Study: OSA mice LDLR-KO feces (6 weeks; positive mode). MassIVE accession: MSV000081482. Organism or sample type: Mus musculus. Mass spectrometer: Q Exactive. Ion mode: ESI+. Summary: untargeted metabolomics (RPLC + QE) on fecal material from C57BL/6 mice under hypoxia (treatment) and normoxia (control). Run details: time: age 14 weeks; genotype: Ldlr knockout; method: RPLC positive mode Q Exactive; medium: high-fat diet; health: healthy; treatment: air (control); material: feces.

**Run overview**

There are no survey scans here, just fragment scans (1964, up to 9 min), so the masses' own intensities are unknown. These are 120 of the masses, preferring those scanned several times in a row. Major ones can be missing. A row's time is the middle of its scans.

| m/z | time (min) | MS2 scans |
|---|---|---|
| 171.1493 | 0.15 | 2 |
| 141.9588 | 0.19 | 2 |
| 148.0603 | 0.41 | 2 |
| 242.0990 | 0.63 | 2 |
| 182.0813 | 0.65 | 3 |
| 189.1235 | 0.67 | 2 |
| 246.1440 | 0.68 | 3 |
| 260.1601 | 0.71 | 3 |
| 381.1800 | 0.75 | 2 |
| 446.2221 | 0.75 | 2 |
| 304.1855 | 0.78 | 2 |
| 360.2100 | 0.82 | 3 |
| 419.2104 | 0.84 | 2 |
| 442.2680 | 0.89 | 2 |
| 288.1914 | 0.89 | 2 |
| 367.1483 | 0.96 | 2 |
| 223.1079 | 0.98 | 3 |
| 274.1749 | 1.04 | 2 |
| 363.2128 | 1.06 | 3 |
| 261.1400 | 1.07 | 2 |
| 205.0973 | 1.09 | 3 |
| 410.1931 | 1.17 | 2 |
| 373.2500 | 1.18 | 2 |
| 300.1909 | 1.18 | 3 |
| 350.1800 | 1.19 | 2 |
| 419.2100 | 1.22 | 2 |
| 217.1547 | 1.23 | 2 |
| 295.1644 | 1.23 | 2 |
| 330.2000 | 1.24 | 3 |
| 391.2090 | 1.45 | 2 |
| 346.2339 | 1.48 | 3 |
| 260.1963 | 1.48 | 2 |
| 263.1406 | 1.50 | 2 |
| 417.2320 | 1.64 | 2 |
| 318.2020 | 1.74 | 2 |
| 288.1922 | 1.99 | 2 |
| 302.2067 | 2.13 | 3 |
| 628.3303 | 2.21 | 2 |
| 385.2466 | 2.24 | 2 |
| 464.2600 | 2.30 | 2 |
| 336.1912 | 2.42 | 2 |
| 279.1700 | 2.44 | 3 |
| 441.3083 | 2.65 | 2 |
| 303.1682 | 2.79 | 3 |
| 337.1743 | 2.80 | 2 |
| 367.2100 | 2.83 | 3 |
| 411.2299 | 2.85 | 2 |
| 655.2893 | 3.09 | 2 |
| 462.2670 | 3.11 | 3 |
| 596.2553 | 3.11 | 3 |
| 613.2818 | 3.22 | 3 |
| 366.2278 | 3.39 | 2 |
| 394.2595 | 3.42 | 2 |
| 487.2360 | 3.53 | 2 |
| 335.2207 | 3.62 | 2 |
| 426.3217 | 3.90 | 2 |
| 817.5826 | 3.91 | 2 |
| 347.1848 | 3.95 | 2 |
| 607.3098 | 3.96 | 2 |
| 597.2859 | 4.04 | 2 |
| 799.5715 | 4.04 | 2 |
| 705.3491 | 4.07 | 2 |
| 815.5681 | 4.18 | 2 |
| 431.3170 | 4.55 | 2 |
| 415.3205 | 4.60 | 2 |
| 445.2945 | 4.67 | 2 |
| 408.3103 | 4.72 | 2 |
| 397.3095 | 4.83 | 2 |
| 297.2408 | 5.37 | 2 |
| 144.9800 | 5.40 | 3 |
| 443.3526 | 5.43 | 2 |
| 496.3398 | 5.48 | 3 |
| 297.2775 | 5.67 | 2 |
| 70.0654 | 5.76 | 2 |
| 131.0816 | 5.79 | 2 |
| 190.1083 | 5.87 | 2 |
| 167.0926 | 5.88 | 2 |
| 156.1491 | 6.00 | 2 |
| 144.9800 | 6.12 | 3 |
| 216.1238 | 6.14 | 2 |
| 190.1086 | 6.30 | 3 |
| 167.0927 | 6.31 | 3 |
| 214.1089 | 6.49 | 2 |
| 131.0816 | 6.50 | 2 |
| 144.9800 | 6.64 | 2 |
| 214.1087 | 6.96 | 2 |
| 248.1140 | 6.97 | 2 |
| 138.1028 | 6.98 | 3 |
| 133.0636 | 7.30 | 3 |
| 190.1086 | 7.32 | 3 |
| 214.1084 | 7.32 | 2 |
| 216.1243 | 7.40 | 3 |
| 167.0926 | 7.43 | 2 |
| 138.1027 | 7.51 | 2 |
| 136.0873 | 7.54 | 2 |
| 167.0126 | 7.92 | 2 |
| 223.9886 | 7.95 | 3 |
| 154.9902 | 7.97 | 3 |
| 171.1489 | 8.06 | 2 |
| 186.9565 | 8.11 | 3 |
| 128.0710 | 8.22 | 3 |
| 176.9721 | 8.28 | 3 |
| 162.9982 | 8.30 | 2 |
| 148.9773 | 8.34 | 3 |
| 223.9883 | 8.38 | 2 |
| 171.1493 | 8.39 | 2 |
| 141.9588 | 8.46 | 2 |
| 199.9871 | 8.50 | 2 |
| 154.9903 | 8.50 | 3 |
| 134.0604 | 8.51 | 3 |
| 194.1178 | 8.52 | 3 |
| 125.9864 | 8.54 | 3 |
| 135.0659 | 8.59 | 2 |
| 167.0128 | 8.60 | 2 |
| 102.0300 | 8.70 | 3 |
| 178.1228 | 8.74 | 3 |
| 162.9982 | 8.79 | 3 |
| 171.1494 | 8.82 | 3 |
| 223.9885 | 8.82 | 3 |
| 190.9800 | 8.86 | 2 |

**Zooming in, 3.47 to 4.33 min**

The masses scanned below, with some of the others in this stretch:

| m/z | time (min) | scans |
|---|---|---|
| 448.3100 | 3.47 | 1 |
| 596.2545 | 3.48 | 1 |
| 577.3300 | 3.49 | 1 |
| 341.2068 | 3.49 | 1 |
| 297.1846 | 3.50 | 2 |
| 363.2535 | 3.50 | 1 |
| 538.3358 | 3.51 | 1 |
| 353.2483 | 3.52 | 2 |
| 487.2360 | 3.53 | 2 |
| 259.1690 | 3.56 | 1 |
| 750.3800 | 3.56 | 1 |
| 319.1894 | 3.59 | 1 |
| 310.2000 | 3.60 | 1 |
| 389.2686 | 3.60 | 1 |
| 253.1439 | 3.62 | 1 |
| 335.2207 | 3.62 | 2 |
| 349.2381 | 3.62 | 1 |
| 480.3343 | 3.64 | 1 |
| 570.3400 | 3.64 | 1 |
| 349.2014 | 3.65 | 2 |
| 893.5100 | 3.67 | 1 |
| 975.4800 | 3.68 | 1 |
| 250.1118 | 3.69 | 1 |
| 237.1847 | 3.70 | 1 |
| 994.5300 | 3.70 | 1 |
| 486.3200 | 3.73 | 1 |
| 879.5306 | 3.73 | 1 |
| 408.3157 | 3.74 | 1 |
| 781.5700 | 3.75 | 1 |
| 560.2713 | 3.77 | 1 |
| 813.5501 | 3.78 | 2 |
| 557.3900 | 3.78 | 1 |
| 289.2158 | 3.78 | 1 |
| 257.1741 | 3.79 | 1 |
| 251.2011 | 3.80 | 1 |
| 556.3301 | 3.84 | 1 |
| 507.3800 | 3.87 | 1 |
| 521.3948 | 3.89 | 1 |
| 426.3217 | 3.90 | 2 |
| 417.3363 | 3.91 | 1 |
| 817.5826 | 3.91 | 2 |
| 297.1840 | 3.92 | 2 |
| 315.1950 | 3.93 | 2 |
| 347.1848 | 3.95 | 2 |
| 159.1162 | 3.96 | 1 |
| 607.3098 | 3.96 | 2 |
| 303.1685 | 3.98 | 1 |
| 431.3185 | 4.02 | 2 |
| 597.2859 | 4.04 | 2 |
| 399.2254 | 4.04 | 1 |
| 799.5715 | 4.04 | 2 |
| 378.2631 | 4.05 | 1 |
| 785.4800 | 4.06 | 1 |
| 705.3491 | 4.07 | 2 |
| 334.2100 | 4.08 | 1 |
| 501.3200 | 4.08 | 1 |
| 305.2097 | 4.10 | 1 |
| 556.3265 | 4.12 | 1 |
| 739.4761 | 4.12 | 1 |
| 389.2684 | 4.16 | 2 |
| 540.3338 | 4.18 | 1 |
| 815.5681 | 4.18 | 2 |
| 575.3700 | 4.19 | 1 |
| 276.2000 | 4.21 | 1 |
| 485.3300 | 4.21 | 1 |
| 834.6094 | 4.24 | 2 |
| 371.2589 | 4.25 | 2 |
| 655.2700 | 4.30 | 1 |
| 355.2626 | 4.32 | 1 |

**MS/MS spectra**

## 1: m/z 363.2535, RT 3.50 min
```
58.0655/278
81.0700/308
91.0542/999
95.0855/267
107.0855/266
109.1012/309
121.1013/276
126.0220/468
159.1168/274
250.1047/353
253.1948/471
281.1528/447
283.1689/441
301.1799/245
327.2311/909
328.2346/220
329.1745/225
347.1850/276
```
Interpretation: Losses from the precursor: 2 H2O to 327.2311. Small ions: 159.1168 C12H15+, 121.1013 C9H13+, 109.1012 C8H13+, 107.0855 C8H11+, 95.0855 C7H11+, 91.0542 C7H7+, 81.0700 C6H9+, 58.0655 C3H8N+. Commonly read as 91.0542 (benzyl or tropylium), though other structures fit.

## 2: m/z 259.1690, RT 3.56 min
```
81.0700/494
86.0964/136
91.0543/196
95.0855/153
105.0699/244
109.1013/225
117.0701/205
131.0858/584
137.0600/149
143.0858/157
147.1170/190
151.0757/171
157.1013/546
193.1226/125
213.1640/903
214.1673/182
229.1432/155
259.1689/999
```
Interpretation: Losses from the precursor: CH2O2 to 213.1640. Small ions: 157.1013 C12H13+, 147.1170 C11H15+, 143.0858 C11H11+, 131.0858 C10H11+, 117.0701 C9H9+, 109.1013 C8H13+, 105.0699 C8H9+, 95.0855 C7H11+, 91.0543 C7H7+, 86.0964 C5H12N+, 81.0700 C6H9+. Commonly read as 91.0543 (benzyl or tropylium), 86.0964 (leucine or isoleucine immonium), though other structures fit.

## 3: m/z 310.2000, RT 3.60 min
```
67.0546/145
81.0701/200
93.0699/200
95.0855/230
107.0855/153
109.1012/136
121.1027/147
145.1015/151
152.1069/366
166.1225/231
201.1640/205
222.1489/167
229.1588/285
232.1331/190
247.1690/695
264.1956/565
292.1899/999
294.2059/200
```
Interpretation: Ion formula C17H28NO4+; adduct and structure open. Estimated probability 0.92.
Peak assignments:
  292.1899 C17H26NO3+ loss of H2O
  264.1956 C16H26NO2+ loss of CH2O2
  247.1690 C16H23O2+ loss of CH5NO2
  232.1331 C14H18NO2+
  229.1588 C16H21O+
  222.1489 C13H20NO2+ loss of C4H8O2
  201.1640 C15H21+
  166.1225 C10H16NO+
  152.1069 C9H14NO+
  145.1015 C11H13+
  109.1012 C8H13+
  107.0855 C8H11+
  95.0855 C7H11+
  93.0699 C7H9+
  81.0701 C6H9+
  67.0546 C5H7+

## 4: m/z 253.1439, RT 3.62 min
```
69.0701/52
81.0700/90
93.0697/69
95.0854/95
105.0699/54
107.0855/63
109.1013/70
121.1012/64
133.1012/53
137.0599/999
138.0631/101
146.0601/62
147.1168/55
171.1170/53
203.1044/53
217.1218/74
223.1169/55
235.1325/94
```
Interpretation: C14H21O4+; most likely C14H20O4 as [M+H]+. No structure assigned. Estimated probability 0.87.
Candidates for C14H20O4 [M+H]+, with the chance of each:
  5-hydroxy-1-(4-hydroxy-3-methoxyphenyl)heptan-3-one, CCC(O)CC(=O)CCc1ccc(O)c(OC)c1, p=6%
  butyl 3-(4-hydroxy-3-methoxyphenyl)propanoate, CCCCOC(=O)CCc1ccc(O)c(OC)c1, p=5%
  other, p=89%
Peak assignments:
  235.1325 C14H19O3+ loss of H2O
  217.1218 C14H17O2+ loss of 2 H2O
  171.1170 C13H15+
  147.1168 C11H15+
  137.0599 C8H9O2+
  133.1012 C10H13+
  121.1012 C9H13+
  109.1013 C8H13+
  107.0855 C8H11+
  105.0699 C8H9+
  95.0854 C7H11+
  93.0697 C7H9+
  81.0700 C6H9+
  69.0701 C5H9+

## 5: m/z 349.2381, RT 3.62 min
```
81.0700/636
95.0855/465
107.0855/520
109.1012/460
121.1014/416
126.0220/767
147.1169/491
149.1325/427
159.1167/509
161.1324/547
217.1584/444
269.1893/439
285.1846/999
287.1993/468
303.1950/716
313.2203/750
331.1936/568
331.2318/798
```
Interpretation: Ion formula C21H33O4+; adduct and structure open. Estimated probability 0.94.
Candidates for C21H32O4 [M+H]+, with the chance of each:
  Alfadolone, CC12CC(=O)C3C(CCC4CC(O)CCC43C)C1CCC2C(=O)CO, p=38%
  CC(=O)C1(O)CCC2C3CCC4CC(O)CCC4(C)C3C(=O)CC21C, p=10%
  other, p=52%
Peak assignments:
  303.1950 C19H27O3+ loss of C2H6O
  287.1993 C19H27O2+ loss of C2H6O2
  285.1846 C19H25O2+
  269.1893 C19H25O+
  217.1584 C15H21O+
  161.1324 C12H17+
  159.1167 C12H15+
  149.1325 C11H17+
  147.1169 C11H15+
  121.1014 C9H13+
  109.1012 C8H13+
  107.0855 C8H11+
  95.0855 C7H11+
  81.0700 C6H9+

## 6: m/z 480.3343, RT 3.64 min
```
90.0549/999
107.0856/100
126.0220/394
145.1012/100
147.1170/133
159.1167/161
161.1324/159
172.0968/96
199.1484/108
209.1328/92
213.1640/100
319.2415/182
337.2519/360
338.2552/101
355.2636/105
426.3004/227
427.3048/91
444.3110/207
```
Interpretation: C27H46NO6+; most likely C27H45NO6 as [M+H]+. No structure assigned. Estimated probability 0.99.
Peak assignments:
  444.3110 C27H42NO4+ loss of 2 H2O
  426.3004 C27H40NO3+ loss of 3 H2O
  355.2636 C24H35O2+
  337.2519 C24H33O+
  319.2415 C24H31+
  213.1640 C16H21+
  209.1328 C16H17+
  199.1484 C15H19+
  172.0968 C8H14NO3+
  161.1324 C12H17+
  159.1167 C12H15+
  147.1170 C11H15+
  145.1012 C11H13+
  107.0856 C8H11+
  90.0549 C3H8NO2+

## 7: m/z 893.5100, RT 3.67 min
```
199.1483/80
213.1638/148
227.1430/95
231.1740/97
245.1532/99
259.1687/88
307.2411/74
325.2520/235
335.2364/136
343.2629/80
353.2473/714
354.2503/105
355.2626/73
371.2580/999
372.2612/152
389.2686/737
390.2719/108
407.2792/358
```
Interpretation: No confident match or formula.

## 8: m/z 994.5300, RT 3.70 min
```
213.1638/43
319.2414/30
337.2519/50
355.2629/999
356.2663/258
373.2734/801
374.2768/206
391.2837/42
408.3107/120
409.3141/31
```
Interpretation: Tentative composition C48H84NO16S2+. This ion alone may not settle the call. Estimated probability 0.71.
Peak assignments:
  408.3107 C24H42NO4+
  391.2837 C24H39O4+
  373.2734 C24H37O3+
  355.2629 C24H35O2+
  337.2519 C24H33O+
  213.1638 C16H21+

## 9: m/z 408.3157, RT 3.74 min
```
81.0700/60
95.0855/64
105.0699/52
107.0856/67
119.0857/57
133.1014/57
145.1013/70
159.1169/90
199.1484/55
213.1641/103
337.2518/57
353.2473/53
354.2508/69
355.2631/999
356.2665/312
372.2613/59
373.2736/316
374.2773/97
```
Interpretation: Small ions: 159.1169 C12H15+, 145.1013 C11H13+, 133.1014 C10H13+, 119.0857 C9H11+, 107.0856 C8H11+, 105.0699 C8H9+, 95.0855 C7H11+, 81.0700 C6H9+.

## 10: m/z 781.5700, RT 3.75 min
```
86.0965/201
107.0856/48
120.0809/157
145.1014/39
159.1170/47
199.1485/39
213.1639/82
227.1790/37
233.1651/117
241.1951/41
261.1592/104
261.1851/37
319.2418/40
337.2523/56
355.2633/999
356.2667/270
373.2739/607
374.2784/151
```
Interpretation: Small ions: 120.0809 C8H10N+, 86.0965 C5H12N+. Commonly read as 120.0809 (phenylalanine immonium), 86.0965 (leucine or isoleucine immonium), though other structures fit.

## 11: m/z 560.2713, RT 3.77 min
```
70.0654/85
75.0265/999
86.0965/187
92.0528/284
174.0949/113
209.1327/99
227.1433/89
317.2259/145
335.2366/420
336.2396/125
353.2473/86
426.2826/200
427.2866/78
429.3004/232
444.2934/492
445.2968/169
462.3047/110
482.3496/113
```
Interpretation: C27H46NO7S2+; most likely C27H45NO7S2 as [M+H]+. No structure assigned. Estimated probability 0.80.
Candidates for C27H45NO7S2 [M+H]+, with the chance of each:
  CSCCNC(=O)CCC(C)C1CCC2C3C(=O)CC4CC(OS(=O)(=O)O)CCC4(C)C3CC(O)C12C (in silico), p=15%
  other, p=85%
Peak assignments:
  462.3047 C27H44NO3S+ loss of H2O4S
  429.3004 C24H45O4S+
  426.2826 C23H40NO6+
  353.2473 C24H33O2+
  335.2366 C24H31O+
  317.2259 C24H29+
  227.1433 C16H19O+
  209.1327 C16H17+
  174.0949 C8H16NOS+
  92.0528 C3H10NS+
  86.0965 C5H12N+
  75.0265 C3H7S+
  70.0654 C4H8N+

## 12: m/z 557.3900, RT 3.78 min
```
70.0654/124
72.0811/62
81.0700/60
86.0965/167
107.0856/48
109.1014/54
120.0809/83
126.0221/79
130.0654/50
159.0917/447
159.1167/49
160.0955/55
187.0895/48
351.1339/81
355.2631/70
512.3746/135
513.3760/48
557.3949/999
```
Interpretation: Small ions: 159.1167 C12H15+, 130.0654 C9H8N+, 120.0809 C8H10N+, 109.1014 C8H13+, 107.0856 C8H11+, 86.0965 C5H12N+, 81.0700 C6H9+, 72.0811 C4H10N+, 70.0654 C4H8N+. Commonly read as 120.0809 (phenylalanine immonium), 86.0965 (leucine or isoleucine immonium), 70.0654 (proline immonium), though other structures fit.

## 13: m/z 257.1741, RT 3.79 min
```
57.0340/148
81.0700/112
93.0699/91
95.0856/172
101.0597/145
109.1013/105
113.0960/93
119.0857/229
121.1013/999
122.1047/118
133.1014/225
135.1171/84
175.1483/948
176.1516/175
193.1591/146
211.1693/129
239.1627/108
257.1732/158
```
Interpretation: C14H25O4+; most likely C14H24O4 as [M+H]+. No structure assigned. Estimated probability 0.94.
Peak assignments:
  257.1732 C14H25O4+ (precursor)
  239.1627 C14H23O3+ loss of H2O
  211.1693 C13H23O2+ loss of CH2O2
  193.1591 C13H21O+ loss of CH2O2 + H2O
  175.1483 C13H19+
  135.1171 C10H15+
  133.1014 C10H13+
  121.1013 C9H13+
  119.0857 C9H11+
  113.0960 C7H13O+
  109.1013 C8H13+
  101.0597 C5H9O2+
  95.0856 C7H11+
  93.0699 C7H9+
  81.0700 C6H9+
  57.0340 C3H5O+

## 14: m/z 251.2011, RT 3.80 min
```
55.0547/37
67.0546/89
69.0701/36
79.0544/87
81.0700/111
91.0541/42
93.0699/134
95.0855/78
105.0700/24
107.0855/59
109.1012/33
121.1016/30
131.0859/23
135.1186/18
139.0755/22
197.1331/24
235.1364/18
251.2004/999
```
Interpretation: C16H27O2+; most likely C16H26O2 as [M+H]+. No structure assigned. Estimated probability 0.93.
Peak assignments:
  251.2004 C16H27O2+ (precursor)
  139.0755 C8H11O2+
  131.0859 C10H11+
  121.1016 C9H13+
  109.1012 C8H13+
  107.0855 C8H11+
  105.0700 C8H9+
  95.0855 C7H11+
  93.0699 C7H9+
  91.0541 C7H7+
  81.0700 C6H9+
  79.0544 C6H7+
  69.0701 C5H9+
  67.0546 C5H7+
  55.0547 C4H7+

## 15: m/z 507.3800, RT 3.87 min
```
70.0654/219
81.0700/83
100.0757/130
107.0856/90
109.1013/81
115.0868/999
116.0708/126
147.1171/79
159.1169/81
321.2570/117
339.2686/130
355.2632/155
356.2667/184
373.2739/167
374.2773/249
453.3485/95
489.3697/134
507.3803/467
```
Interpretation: C29H51N2O5+; most likely C29H50N2O5 as [M+H]+. No structure assigned. Estimated probability 0.93.
Peak assignments:
  507.3803 C29H51N2O5+ (precursor)
  489.3697 C29H49N2O4+ loss of H2O
  453.3485 C29H45N2O2+ loss of 3 H2O
  373.2739 C24H37O3+
  159.1169 C12H15+
  147.1171 C11H15+
  116.0708 C5H10NO2+
  115.0868 C5H11N2O+
  109.1013 C8H13+
  107.0856 C8H11+
  100.0757 C5H10NO+
  81.0700 C6H9+
  70.0654 C4H8N+

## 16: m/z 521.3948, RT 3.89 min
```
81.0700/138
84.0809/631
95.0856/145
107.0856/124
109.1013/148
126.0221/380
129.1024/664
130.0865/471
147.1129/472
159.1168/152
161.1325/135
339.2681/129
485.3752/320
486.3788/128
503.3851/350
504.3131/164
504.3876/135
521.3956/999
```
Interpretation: C30H53N2O5+; most likely C30H52N2O5 as [M+H]+. No structure assigned. Estimated probability 0.96.
Peak assignments:
  521.3956 C30H53N2O5+ (precursor)
  503.3851 C30H51N2O4+ loss of H2O
  485.3752 C30H49N2O3+ loss of 2 H2O
  161.1325 C12H17+
  159.1168 C12H15+
  147.1129 C6H15N2O2+
  130.0865 C6H12NO2+
  129.1024 C6H13N2O+
  109.1013 C8H13+
  107.0856 C8H11+
  95.0856 C7H11+
  84.0809 C5H10N+
  81.0700 C6H9+

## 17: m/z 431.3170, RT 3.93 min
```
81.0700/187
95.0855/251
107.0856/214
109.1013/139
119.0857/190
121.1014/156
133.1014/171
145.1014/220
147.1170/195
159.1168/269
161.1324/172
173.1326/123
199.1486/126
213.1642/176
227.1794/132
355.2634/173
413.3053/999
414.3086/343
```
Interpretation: CC(CCCC(CO)C(=O)O)C1CCC2C3C(O)CC4CC(O)CCC4(C)C3CC(O)C12C or a close isomer (C27H46O6, [M+H-2H2O]+). Estimated probability 0.91.
Candidates for C27H46O6 [M+H-2H2O]+, with the chance of each:
  CC(CCCC(CO)C(=O)O)C1CCC2C3C(O)CC4CC(O)CCC4(C)C3CC(O)C12C, p=32%
  CC(CCC(O)C(C)C(=O)O)C1CCC2C3C(O)CC4CC(O)CCC4(C)C3CC(O)C12C, p=7%
  CC(CC(O)CC(C)C1CCC2C3C(O)CC4CC(O)CCC4(C)C3CC(O)C12C)C(=O)O, p=4%
  other, p=57%
Peak assignments:
  413.3053 C27H41O3+ loss of H2O
  355.2634 C24H35O2+ loss of C3H8O2
  227.1794 C17H23+
  213.1642 C16H21+
  199.1486 C15H19+
  173.1326 C13H17+
  161.1324 C12H17+
  159.1168 C12H15+
  147.1170 C11H15+
  145.1014 C11H13+
  133.1014 C10H13+
  121.1014 C9H13+
  119.0857 C9H11+
  109.1013 C8H13+
  107.0856 C8H11+
  95.0855 C7H11+
  81.0700 C6H9+

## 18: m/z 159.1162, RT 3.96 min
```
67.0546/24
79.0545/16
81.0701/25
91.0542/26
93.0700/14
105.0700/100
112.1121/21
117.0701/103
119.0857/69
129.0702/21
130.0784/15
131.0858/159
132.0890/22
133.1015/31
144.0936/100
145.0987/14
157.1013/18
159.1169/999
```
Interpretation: Ion formula C12H15+; adduct and structure open. May be an in-source fragment. Estimated probability 1.00.
Peak assignments:
  159.1169 C12H15+ (precursor)
  144.0936 C11H12+•
  133.1015 C10H13+ loss of C2H2
  131.0858 C10H11+ loss of C2H4
  129.0702 C10H9+ loss of C2H6
  119.0857 C9H11+ loss of C3H4
  117.0701 C9H9+ loss of C3H6
  105.0700 C8H9+ loss of C4H6
  93.0700 C7H9+ loss of C5H6
  91.0542 C7H7+ loss of C5H8
  81.0701 C6H9+ loss of C6H6
  79.0545 C6H7+ loss of C6H8
  67.0546 C5H7+ loss of C7H8

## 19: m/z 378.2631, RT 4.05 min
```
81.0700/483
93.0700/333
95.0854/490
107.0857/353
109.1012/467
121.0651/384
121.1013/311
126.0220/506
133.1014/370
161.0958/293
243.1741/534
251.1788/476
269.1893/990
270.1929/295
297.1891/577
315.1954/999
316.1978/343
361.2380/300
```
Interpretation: Ion formula C22H36NO4+; adduct and structure open. Estimated probability 0.99.
Peak assignments:
  361.2380 C22H33O4+ loss of NH3
  315.1954 C20H27O3+
  269.1893 C19H25O+
  251.1788 C19H23+
  243.1741 C17H23O+
  161.0958 C11H13O+
  133.1014 C10H13+
  121.1013 C9H13+
  121.0651 C8H9O+
  109.1012 C8H13+
  107.0857 C8H11+
  95.0854 C7H11+
  93.0700 C7H9+
  81.0700 C6H9+

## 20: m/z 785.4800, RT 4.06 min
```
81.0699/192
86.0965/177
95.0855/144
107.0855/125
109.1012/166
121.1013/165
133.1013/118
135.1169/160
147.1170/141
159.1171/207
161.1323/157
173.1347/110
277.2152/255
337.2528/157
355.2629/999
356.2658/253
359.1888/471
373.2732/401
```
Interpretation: Small ions: 161.1323 C12H17+, 159.1171 C12H15+, 147.1170 C11H15+, 135.1169 C10H15+, 133.1013 C10H13+, 121.1013 C9H13+, 109.1012 C8H13+, 107.0855 C8H11+, 95.0855 C7H11+, 86.0965 C5H12N+, 81.0699 C6H9+. Commonly read as 86.0965 (leucine or isoleucine immonium), though other structures fit.

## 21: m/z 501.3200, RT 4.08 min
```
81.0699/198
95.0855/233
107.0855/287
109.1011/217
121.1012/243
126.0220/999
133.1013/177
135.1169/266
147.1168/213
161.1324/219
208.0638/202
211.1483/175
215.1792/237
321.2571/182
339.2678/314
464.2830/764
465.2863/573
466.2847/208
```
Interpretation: Losses from the precursor: H2O + NH3 to 466.2847, C6H10O5 to 339.2678, C6H12O6 to 321.2571. Small ions: 161.1324 C12H17+, 147.1168 C11H15+, 135.1169 C10H15+, 133.1013 C10H13+, 121.1012 C9H13+, 109.1011 C8H13+, 107.0855 C8H11+, 95.0855 C7H11+, 81.0699 C6H9+.

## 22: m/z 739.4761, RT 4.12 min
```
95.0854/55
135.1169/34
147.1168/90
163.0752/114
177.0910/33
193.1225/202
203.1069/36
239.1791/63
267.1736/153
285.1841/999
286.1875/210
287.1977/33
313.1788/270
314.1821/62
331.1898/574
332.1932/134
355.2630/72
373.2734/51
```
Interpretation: Small ions: 147.1168 C11H15+, 95.0854 C7H11+.

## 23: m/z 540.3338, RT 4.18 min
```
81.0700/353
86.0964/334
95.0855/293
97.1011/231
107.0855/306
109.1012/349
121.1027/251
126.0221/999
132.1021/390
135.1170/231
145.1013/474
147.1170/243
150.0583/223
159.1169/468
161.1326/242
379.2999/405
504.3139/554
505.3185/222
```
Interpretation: Tentative composition C29H50NO6S+. Estimated probability 0.78.
Peak assignments:
  504.3139 C29H46NO4S+ loss of 2 H2O
  379.2999 C27H39O+
  161.1326 C12H17+
  159.1169 C12H15+
  150.0583 C5H12NO2S+
  147.1170 C11H15+
  145.1013 C11H13+
  135.1170 C10H15+
  132.1021 C6H14NO2+
  126.0221 C2H8NO3S+
  109.1012 C8H13+
  107.0855 C8H11+
  97.1011 C7H13+
  95.0855 C7H11+
  86.0964 C5H12N+
  81.0700 C6H9+

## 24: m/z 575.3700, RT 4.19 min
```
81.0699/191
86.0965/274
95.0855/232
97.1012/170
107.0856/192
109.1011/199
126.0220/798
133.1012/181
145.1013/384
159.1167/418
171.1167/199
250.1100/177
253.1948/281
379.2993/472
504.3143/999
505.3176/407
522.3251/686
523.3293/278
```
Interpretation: [M+NH4]+ of C29H51NO7S; a weak lead is CC(CCCC(C)C1CCC2C3C(O)CC4CC(O)CCC4(C)C3CC(O)C12C)C(=O)NCCS(=O)(=O)O or something close to it. Estimated probability 0.52.
Candidates for C29H51NO7S [M+NH4]+, with the chance of each:
  CC(CCCC(C)C1CCC2C3C(O)CC4CC(O)CCC4(C)C3CC(O)C12C)C(=O)NCCS(=O)(=O)O, p=27%
  CC(CCCC(C)C1CCC2C3C(O)CC4CC(O)CC(O)C4(C)C3CCC12C)C(=O)NCCS(=O)(=O)O, p=3%
  other, p=70%
Peak assignments:
  522.3251 C29H48NO5S+ loss of 2 H2O + NH3
  504.3143 C29H46NO4S+
  253.1948 C19H25+
  250.1100 C10H20NO4S+
  171.1167 C13H15+
  159.1167 C12H15+
  145.1013 C11H13+
  133.1012 C10H13+
  126.0220 C2H8NO3S+
  109.1011 C8H13+
  107.0856 C8H11+
  97.1012 C7H13+
  95.0855 C7H11+
  86.0965 C5H12N+
  81.0699 C6H9+

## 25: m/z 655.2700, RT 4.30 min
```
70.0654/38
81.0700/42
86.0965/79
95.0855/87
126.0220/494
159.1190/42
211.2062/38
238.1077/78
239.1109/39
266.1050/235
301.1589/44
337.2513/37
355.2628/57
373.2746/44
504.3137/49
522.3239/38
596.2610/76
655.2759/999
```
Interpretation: Small ions: 95.0855 C7H11+, 86.0965 C5H12N+, 81.0700 C6H9+, 70.0654 C4H8N+. Commonly read as 86.0965 (leucine or isoleucine immonium), though other structures fit.

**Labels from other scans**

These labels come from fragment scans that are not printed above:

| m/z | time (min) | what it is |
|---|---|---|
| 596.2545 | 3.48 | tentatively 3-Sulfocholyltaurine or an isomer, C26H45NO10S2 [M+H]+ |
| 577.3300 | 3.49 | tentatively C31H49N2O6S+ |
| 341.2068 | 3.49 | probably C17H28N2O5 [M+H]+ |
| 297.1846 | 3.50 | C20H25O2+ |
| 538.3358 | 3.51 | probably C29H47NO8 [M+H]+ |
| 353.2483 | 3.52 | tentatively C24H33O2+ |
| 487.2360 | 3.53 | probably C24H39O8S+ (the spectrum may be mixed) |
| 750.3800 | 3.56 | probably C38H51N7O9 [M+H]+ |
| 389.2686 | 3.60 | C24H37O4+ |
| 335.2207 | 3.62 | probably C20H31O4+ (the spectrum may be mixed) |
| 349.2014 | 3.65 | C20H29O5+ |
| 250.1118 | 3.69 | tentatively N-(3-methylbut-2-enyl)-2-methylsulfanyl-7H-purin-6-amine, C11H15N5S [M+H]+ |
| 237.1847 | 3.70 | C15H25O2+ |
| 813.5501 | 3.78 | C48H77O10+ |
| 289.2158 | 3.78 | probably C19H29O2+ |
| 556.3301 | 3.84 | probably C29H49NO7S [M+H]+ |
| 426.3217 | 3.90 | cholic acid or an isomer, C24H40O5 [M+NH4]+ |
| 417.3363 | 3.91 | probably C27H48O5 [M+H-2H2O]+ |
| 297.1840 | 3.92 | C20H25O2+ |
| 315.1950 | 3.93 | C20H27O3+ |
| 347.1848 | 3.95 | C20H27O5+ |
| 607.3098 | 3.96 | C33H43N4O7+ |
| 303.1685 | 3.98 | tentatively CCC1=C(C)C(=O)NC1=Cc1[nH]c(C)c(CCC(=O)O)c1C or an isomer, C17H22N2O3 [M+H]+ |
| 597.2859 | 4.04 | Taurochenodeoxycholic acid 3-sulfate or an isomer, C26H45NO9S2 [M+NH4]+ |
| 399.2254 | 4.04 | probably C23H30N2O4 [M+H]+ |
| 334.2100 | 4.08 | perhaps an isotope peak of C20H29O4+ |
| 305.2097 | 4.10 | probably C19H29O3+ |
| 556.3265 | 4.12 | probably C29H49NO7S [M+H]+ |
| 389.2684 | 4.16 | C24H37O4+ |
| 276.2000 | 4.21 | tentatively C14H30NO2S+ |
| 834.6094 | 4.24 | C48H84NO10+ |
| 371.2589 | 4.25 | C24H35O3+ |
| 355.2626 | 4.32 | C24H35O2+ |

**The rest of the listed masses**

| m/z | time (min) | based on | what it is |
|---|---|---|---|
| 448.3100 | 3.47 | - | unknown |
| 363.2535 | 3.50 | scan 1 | unknown |
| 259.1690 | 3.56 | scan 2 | unknown |
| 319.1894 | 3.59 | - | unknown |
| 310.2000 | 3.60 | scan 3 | C17H28NO4+ |
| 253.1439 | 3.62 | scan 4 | probably C14H20O4 [M+H]+ |
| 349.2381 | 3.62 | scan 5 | C21H33O4+ |
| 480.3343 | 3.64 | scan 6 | probably C27H45NO6 [M+H]+ |
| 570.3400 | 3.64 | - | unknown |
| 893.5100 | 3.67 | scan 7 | unknown |
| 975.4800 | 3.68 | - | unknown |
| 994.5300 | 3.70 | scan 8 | tentatively C48H84NO16S2+ |
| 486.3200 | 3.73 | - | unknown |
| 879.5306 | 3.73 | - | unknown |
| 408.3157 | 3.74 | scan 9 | unknown |
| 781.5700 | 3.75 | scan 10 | unknown |
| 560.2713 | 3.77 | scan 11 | probably C27H45NO7S2 [M+H]+ |
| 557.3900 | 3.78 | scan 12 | unknown |
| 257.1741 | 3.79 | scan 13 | probably C14H24O4 [M+H]+ |
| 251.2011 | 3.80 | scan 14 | probably C16H26O2 [M+H]+ |
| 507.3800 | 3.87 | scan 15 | probably C29H50N2O5 [M+H]+ |
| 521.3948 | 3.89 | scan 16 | probably C30H52N2O5 [M+H]+ |
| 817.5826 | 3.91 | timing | probably [2M+H]+ of the molecule that gives 426.3217 (cholic acid or an isomer) |
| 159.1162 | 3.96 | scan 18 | C12H15+ |
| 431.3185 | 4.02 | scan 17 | CC(CCCC(CO)C(=O)O)C1CCC2C3C(O)CC4CC(O)CCC4(C)C3CC(O)C12C or an isomer, C27H46O6 [M+H-2H2O]+ |
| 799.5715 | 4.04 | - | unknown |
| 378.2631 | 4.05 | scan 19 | C22H36NO4+ |
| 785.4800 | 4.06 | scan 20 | unknown |
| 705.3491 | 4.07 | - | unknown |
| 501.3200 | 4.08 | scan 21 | unknown |
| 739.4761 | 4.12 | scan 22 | unknown |
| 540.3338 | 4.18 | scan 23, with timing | probably [M+H-H2O]+ of the molecule that gives 575.3700 (C29H51NO7S) |
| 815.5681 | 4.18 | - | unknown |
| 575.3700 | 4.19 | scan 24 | tentatively CC(CCCC(C)C1CCC2C3C(O)CC4CC(O)CCC4(C)C3CC(O)C12C)C(=O)NCCS(=O)(=O)O or an isomer, C29H51NO7S [M+NH4]+ |
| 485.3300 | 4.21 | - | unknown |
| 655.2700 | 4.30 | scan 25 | unknown |

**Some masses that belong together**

- At 3.90 min, 2 masses probably come from one molecule, cholic acid or an isomer (C24H40O5): 426.3217 [M+NH4]+ and 817.5826 [2M+H]+.
- At 4.19 min, 2 masses probably come from one molecule, tentatively CC(CCCC(C)C1CCC2C3C(O)CC4CC(O)CCC4(C)C3CC(O)C12C)C(=O)NCCS(=O)(=O)O or an isomer (C29H51NO7S): 575.3700 [M+NH4]+ and 540.3338 [M+H-H2O]+.